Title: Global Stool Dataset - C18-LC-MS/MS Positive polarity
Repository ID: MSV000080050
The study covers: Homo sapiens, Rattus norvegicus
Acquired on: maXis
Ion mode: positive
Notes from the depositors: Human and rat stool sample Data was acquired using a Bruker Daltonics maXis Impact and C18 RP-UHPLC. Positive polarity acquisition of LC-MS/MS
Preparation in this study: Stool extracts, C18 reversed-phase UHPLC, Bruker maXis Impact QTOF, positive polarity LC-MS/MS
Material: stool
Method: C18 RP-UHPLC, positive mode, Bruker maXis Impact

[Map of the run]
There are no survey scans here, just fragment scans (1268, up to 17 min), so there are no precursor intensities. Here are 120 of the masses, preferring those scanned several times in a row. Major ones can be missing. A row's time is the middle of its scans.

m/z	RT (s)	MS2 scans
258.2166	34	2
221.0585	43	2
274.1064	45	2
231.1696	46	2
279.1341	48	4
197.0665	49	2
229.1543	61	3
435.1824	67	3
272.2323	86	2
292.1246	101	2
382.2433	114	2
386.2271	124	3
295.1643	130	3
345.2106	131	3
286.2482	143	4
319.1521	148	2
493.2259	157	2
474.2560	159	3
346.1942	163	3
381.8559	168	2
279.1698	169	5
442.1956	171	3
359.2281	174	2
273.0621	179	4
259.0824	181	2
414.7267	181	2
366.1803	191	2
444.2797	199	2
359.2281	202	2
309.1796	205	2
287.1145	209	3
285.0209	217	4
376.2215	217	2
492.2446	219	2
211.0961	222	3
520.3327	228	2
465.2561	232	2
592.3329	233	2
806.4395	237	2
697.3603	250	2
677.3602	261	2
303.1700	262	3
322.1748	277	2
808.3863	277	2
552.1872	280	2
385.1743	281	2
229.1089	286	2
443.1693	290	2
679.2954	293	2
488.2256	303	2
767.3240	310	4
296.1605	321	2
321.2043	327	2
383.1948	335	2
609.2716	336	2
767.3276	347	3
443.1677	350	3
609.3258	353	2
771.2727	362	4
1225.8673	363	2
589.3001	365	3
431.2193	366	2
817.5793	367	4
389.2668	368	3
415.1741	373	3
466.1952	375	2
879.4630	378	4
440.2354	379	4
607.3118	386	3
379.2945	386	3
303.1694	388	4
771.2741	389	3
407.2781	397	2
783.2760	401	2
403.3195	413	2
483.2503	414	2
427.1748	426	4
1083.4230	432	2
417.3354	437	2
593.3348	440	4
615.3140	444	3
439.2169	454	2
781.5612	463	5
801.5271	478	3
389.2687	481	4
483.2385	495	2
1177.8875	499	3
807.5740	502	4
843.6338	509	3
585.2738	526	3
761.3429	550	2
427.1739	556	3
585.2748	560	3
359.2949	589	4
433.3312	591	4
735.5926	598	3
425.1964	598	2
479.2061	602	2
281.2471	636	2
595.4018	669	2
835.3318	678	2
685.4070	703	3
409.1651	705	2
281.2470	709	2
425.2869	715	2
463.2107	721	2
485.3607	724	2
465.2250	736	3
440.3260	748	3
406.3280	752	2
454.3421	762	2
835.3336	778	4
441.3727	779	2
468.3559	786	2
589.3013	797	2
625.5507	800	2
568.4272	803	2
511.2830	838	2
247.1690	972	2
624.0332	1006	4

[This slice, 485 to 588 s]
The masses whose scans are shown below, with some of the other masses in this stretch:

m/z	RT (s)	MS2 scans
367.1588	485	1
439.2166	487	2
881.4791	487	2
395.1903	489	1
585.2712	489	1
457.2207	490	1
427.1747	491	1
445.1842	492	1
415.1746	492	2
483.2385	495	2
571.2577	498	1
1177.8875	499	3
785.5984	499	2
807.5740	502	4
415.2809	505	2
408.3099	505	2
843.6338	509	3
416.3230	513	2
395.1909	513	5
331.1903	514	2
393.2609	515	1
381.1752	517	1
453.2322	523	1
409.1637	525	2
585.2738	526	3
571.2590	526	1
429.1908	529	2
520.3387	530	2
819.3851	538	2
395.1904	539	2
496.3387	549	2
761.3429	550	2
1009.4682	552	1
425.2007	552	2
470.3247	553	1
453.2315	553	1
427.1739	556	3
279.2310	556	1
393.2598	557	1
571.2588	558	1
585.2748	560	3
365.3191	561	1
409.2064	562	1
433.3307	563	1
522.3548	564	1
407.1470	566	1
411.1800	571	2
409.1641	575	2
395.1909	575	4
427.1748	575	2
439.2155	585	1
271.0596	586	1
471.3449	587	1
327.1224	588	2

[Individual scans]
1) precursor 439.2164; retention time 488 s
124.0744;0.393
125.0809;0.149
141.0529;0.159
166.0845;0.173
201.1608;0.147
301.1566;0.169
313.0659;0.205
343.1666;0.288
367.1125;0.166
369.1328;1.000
Formula: undetermined. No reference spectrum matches.

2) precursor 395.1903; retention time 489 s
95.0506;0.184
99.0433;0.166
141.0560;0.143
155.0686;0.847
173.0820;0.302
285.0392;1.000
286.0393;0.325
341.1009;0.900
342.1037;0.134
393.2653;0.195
Ion formula probably C17H31O10+. Much of the strong signal is not assigned to this ion.

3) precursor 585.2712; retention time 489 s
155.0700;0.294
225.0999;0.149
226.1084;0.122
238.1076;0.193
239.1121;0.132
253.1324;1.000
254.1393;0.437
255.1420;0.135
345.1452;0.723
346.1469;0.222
Ion formula probably C33H37N4O6+. Confidence 0.55. Likely class: Tetrapyrroles and derivatives.
Ranked candidates for C33H36N4O6 [M+H]+: C=CC1=C(C)C(=O)NC1=Cc1[nH]c(Cc2[nH]c(C=C3NC(=O)C(C)=C3CCC(=O)O)c(CCC(=O)O)c2C)c(C=C)c1C 0.21; C=CC1=C(C)C(=Cc2[nH]c(Cc3[nH]c(C=C4NC(=O)C(C)=C4CCC(=O)O)c(CCC(=O)O)c3C)c(C)c2C=C)NC1=O 0.07; C=C=c1c(C)c(O)[nH]c1=Cc1[nH]c(Cc2[nH]c(C=c3[nH]c(O)c(C)c3=CCC(=O)O)c(CCC(=O)O)c2C)c(C)c1C=C 0.05; C=CC1=C(C)C(=O)NC1=Cc1[nH]c(Cc2[nH]c(C=C3NC(=O)C(C)=C3CCC(=O)O)c(CCC(=O)O)c2C)c(C)c1C=C 0.04; other 0.63
Peak assignments: 155.0700 C8H11O3+; 225.0999 C14H13N2O+; 226.1084 C14H14N2O+•; 238.1076 C12H16NO4+; 239.1121 C10H15N4O3+; 253.1324 C16H17N2O+; 254.1393 C16H18N2O+•

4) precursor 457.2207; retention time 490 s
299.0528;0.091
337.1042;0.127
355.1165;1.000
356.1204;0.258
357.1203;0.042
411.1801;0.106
Ion formula probably C26H33O7+. Confidence 0.83.
Peak assignments: 299.0528 C16H11O6+; 355.1165 C20H19O6+; 411.1801 C24H27O6+

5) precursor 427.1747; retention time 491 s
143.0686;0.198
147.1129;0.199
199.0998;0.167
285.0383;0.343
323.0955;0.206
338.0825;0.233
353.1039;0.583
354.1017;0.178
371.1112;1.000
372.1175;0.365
Composition C24H27O7+; not identified further. Another ion of the same compound would help confirm this. Much of the strong signal is not assigned to this ion.

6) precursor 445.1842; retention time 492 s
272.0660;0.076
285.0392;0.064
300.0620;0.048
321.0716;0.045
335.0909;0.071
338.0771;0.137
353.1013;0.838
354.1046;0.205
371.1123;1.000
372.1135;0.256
Ion C24H29O8+, likely [M+H]+ of C24H28O8; structure open. Much of the strong signal is not assigned to this ion.

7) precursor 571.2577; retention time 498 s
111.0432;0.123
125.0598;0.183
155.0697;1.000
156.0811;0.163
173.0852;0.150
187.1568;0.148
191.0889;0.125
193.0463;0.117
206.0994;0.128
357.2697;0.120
Low-mass fragments fit 156.0811 C11H10N+, 125.0598 C7H9O2+. Formula: undetermined. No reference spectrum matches.

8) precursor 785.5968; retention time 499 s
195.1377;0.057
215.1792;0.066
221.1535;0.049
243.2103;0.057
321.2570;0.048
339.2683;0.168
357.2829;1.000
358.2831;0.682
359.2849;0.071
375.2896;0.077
Composition C48H81O8+; not identified further. Much of the strong signal is not assigned to this ion.

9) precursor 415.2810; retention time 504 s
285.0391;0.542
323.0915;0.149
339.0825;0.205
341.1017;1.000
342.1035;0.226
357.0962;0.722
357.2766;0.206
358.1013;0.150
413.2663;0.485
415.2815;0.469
Composition C24H40NaO4+; not identified further. Much of the strong signal is not assigned to this ion.

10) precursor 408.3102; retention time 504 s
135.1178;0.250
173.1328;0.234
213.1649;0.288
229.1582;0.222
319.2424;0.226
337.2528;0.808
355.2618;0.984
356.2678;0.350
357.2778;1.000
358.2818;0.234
Composition C24H42NO4+; not identified further. Confidence 1.00. Likely class: Steroids and steroid derivatives.
Peak assignments: 173.1328 C13H17+; 319.2424 C24H31+; 337.2528 C24H33O+; 355.2618 C24H35O2+

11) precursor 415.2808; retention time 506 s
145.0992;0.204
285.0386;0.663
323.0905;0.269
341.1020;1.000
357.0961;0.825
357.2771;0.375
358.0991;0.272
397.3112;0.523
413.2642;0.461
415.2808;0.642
Composition C24H40NaO4+; not identified further. Much of the strong signal is not assigned to this ion.

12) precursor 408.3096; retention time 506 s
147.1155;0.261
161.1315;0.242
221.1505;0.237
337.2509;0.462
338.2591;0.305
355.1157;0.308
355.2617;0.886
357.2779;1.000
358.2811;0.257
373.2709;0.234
Composition C24H42NO4+; not identified further. Confidence 0.98.
Ranked candidates: CC(CCC(=O)O)C1CCC2C3C(O)CC4CC(ON)CCC4(C)C3CCC12C as [M+H]+ 0.08; 7alpha-hydroxy-3-oxo-5beta-cholan-24-oate, CC(CCC(=O)O)C1CCC2C3C(O)CC4CC(=O)CCC4(C)C3CCC12C as [M+NH4]+ 0.05; CC(CCC(=O)O)C1CCC2C3C(ON)CC4CC(O)CCC4(C)C3CCC12C as [M+H]+ 0.05; other 0.82
Peak assignments: 147.1155 C11H15+; 161.1315 C12H17+; 337.2509 C24H33O+; 338.2591 C24H34O+•; 355.2617 C24H35O2+; 373.2709 C24H37O3+

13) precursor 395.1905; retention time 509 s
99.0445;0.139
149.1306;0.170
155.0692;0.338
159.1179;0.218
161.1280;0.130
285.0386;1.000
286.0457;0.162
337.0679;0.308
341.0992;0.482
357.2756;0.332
Low-mass fragments fit 99.0445 C5H7O2+. Formula: undetermined. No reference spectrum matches.

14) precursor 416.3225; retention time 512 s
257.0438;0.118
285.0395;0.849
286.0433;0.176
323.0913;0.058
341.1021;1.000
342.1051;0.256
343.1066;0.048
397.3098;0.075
Ion formula probably C27H43O3+. The selected precursor is its M+1 isotope peak.

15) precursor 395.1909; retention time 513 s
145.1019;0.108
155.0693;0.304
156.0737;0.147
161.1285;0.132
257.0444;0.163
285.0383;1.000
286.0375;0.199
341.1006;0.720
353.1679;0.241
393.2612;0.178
Formula: undetermined. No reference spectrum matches.

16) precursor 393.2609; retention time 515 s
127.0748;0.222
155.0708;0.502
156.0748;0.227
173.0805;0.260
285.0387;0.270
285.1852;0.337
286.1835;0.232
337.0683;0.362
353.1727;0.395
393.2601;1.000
Formula: undetermined. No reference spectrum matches.

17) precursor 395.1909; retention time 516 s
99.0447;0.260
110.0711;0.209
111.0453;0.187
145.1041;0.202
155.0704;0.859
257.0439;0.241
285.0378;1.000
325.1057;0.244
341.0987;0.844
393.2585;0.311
Low-mass fragments fit 99.0447 C5H7O2+. Formula: undetermined. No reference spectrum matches.

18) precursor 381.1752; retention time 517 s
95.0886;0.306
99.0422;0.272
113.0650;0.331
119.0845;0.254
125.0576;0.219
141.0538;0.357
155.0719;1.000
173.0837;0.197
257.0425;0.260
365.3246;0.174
Low-mass fragments fit 119.0845 C9H11+. Formula: undetermined. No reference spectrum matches.

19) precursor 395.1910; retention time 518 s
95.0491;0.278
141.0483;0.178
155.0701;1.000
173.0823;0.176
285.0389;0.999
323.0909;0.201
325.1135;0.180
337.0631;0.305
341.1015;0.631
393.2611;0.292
Low-mass fragments fit 155.0701 C8H11O3+, 95.0491 C6H7O+. Formula: undetermined. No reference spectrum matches.

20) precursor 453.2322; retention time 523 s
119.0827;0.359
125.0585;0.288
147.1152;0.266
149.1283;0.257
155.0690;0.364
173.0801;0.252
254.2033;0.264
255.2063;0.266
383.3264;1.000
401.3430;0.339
Formula: undetermined. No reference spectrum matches.

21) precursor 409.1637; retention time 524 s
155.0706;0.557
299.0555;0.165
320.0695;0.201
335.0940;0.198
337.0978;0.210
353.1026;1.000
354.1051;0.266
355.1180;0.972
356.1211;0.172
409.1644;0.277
Ion formula probably C24H25O6+. Confidence 0.66. Likely class: Benzopyrans.
Ranked candidates: 9-Hydroxycalabaxanthone, COc1c(O)cc2oc3cc4c(c(O)c3c(=O)c2c1CC=C(C)C)C=CC(C)(C)O4 as [M+H]+ 0.25; Nigrolineaxanthone V, COc1cc(O)c2c(=O)c3cc4c(c(O)c3oc2c1CC=C(C)C)OC(C)(C)C=C4 as [M+H]+ 0.06; COc1cc(O)c2c(=O)c3c4c(c(O)cc3oc2c1CC=C(C)C)OC(C)(C)C=C4 as [M+H]+ 0.05; Mangostenol, C=C(C)C(O)Cc1c(O)cc2oc3cc(O)c(OC)c(CC=C(C)C)c3c(=O)c2c1O as [M+H-H2O]+ 0.05; C=C(C)C1Cc2c(cc3oc4cc(O)c(OC)c(CC=C(C)C)c4c(=O)c3c2O)O1 as [M+H]+ 0.03; other 0.56
Peak assignments: 155.0706 C8H11O3+; 299.0555 C16H11O6+; 353.1026 C20H17O6+; 355.1180 C20H19O6+; 409.1644 precursor

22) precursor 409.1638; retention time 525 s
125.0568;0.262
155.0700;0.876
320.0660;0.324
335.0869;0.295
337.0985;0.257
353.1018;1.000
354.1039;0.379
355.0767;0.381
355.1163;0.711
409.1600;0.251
Ion formula probably C24H25O6+.

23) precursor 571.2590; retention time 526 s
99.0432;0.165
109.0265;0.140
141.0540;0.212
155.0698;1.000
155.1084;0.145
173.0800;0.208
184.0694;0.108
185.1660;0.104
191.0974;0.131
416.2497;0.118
Formula: undetermined. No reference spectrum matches.

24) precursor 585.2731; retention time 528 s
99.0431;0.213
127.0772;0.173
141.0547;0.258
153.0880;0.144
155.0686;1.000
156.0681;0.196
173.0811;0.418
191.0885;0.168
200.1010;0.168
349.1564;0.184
Low-mass fragments fit 141.0547 C7H9O3+. Formula: undetermined. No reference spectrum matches.

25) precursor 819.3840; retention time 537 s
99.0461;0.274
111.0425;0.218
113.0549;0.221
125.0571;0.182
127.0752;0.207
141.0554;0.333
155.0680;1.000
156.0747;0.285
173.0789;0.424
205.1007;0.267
Low-mass fragments fit 127.0752 C7H11O2+. Formula: undetermined. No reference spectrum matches.

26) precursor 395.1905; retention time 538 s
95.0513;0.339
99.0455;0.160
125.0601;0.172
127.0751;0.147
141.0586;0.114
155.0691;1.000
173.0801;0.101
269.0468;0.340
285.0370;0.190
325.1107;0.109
Ion formula probably C17H31O10+. Confidence 0.80.
Peak assignments: 125.0601 C7H9O2+; 127.0751 C7H11O2+; 155.0691 C8H11O3+; 173.0801 C8H13O4+; 325.1107 C12H21O10+

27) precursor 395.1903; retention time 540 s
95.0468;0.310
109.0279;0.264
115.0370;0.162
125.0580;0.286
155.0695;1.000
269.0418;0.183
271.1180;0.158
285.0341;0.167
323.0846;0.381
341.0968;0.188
Ion formula probably C17H31O10+. Much of the strong signal is not assigned to this ion.

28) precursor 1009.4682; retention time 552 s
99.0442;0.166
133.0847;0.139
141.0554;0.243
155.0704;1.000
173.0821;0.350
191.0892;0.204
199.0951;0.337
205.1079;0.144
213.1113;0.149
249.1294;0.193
Low-mass fragments fit 155.0704 C8H11O3+, 99.0442 C5H7O2+. Formula: undetermined. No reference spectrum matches.

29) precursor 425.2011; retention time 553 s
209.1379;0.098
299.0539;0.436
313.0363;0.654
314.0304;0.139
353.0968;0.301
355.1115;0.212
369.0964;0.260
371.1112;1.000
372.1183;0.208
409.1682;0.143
Formula: undetermined. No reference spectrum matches.

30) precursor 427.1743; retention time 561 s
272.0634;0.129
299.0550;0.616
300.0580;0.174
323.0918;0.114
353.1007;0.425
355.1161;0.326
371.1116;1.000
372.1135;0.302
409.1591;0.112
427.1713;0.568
Ion C24H27O7+, likely [M+H]+ of C24H26O7; structure open. Confidence 0.75. Likely class: Benzopyrans.
Peak assignments: 299.0550 C16H11O6+; 323.0918 C19H15O5+; 353.1007 C20H17O6+; 355.1161 C20H19O6+; 371.1116 C20H19O7+; 427.1713 precursor

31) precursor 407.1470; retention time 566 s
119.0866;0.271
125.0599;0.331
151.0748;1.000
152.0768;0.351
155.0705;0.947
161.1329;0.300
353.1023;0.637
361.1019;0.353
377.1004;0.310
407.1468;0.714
Precursor loses C2H6O to 361.1019. Low-mass fragments fit 125.0599 C7H9O2+. Formula: undetermined. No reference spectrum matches.

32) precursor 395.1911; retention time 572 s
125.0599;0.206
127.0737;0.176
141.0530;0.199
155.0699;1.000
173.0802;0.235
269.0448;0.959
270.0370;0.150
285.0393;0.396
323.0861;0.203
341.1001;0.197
Ion formula probably C17H31O10+. Much of the strong signal is not assigned to this ion.

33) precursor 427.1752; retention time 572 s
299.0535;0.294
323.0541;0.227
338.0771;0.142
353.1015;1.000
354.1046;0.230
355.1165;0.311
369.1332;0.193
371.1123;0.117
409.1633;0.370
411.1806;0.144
Ion C24H27O7+, likely [M+H]+ of C24H26O7; structure open. This scan alone may not settle the call. Confidence 0.83.
Ranked candidates for C24H26O7 [M+H]+: COc1c(O)cc2oc3cc(O)c(C=CC(C)(C)O)c(O)c3c(=O)c2c1CC=C(C)C 0.07; C=CC(C)(C)c1c(OC)cc(O)c2c(=O)c3c(CC(O)C(=C)C)c(O)c(O)cc3oc12 0.03; COc1c(O)cc2oc3cc4c(c(O)c3c(=O)c2c1CC=C(C)C)CC(O)C(C)(C)O4 0.03; other 0.87
Peak assignments: 299.0535 C16H11O6+; 338.0771 C19H14O6+•; 353.1015 C20H17O6+; 355.1165 C20H19O6+; 369.1332 C21H21O6+; 371.1123 C20H19O7+; 409.1633 C24H25O6+

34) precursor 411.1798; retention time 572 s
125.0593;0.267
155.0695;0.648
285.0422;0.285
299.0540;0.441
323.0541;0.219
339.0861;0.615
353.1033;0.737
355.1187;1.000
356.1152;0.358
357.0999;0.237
Ion C24H27O6+, likely [M+H]+ of C24H26O6; structure open.

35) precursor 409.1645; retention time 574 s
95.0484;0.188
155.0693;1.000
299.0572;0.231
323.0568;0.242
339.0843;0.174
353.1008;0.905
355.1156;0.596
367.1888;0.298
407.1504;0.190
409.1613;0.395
Comes out with scan 33, and the two masses fit one molecule, C24H26O7, as [M+H]+ there and [M+H-H2O]+ here. That would make the ion C24H25O6+.

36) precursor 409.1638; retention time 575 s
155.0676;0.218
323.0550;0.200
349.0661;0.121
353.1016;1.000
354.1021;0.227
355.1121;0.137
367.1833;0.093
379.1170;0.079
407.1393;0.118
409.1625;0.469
Comes out with scan 33, and the two masses fit one molecule, C24H26O7, as [M+H]+ there and [M+H-H2O]+ here. That would make the ion C24H25O6+.
Ranked candidates: 9-Hydroxycalabaxanthone, COc1c(O)cc2oc3cc4c(c(O)c3c(=O)c2c1CC=C(C)C)C=CC(C)(C)O4 as [M+H]+ 0.10; COc1c(O)cc2oc3cc(O)c4c(c3c(=O)c2c1CC=C(C)C)OC(C)(C)C(O)C4 as [M+H-H2O]+ 0.03; other 0.87
Peak assignments: 323.0550 C18H11O6+; 353.1016 C20H17O6+; 379.1170 C22H19O6+; 409.1625 precursor

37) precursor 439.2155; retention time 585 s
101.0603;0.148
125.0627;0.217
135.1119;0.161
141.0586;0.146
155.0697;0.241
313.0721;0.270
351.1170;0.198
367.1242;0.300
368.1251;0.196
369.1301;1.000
Low-mass fragments fit 135.1119 C5H15N2O2+, 101.0603 C5H9O2+. Formula: undetermined. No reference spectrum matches.

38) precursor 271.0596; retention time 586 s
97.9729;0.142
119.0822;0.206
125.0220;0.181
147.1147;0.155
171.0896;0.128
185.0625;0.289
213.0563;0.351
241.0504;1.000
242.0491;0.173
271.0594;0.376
Ion formula probably C15H11O5+. Much of the strong signal is not assigned to this ion.

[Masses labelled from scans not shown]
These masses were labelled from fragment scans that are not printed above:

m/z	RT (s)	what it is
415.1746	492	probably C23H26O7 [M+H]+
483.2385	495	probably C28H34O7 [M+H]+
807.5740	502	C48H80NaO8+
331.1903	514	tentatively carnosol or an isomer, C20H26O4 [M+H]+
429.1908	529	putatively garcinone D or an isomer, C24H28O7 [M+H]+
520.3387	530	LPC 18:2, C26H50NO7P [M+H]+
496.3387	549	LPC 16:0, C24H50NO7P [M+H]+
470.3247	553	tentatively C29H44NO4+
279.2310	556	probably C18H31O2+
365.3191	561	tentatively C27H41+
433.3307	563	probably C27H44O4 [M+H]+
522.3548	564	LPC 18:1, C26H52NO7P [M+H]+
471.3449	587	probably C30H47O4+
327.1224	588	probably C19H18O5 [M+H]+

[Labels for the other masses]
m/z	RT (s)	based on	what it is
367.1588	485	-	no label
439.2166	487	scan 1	no label
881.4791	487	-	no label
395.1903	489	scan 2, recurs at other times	tentatively C17H31O10+ (the spectrum may be mixed) (perhaps background, or a peak's tail)
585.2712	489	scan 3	tentatively C33H37N4O6+
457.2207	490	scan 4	tentatively C26H33O7+
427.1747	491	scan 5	probably C24H27O7+ (the spectrum may be mixed)
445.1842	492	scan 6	probably C24H28O8 [M+H]+ (the spectrum may be mixed)
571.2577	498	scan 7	no label
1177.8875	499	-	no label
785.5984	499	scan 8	probably C48H81O8+ (the spectrum may be mixed)
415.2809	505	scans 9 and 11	probably C24H40NaO4+ (the spectrum may be mixed)
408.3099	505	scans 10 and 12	C24H42NO4+
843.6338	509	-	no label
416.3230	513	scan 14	perhaps an isotope peak of C27H43O3+
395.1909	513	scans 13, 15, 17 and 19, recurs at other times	no label (perhaps background, or a peak's tail)
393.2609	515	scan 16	no label
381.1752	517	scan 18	no label
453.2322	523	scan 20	no label
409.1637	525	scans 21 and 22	tentatively C24H25O6+
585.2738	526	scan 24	no label
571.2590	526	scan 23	no label
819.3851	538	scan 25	no label
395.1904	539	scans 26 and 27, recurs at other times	tentatively C17H31O10+ (perhaps background, or a peak's tail)
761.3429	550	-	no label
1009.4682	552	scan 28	no label
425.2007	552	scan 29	no label
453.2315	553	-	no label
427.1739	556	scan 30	probably C24H26O7 [M+H]+
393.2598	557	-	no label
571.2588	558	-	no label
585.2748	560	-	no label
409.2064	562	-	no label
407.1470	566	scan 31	no label
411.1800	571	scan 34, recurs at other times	probably C24H26O6 [M+H]+ (perhaps background, or a peak's tail)
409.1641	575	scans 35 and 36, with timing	probably [M+H-H2O]+ of the molecule that gives 427.1748 (C24H26O7)
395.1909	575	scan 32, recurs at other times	tentatively C17H31O10+ (the spectrum may be mixed) (perhaps background, or a peak's tail)
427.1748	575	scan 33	probably C24H26O7 [M+H]+
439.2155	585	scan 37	no label
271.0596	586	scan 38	tentatively C15H11O5+ (the spectrum may be mixed)

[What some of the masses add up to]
- At 575 s, 2 masses probably come from one molecule, C24H26O7: 427.1748 [M+H]+ and 409.1641 [M+H-H2O]+.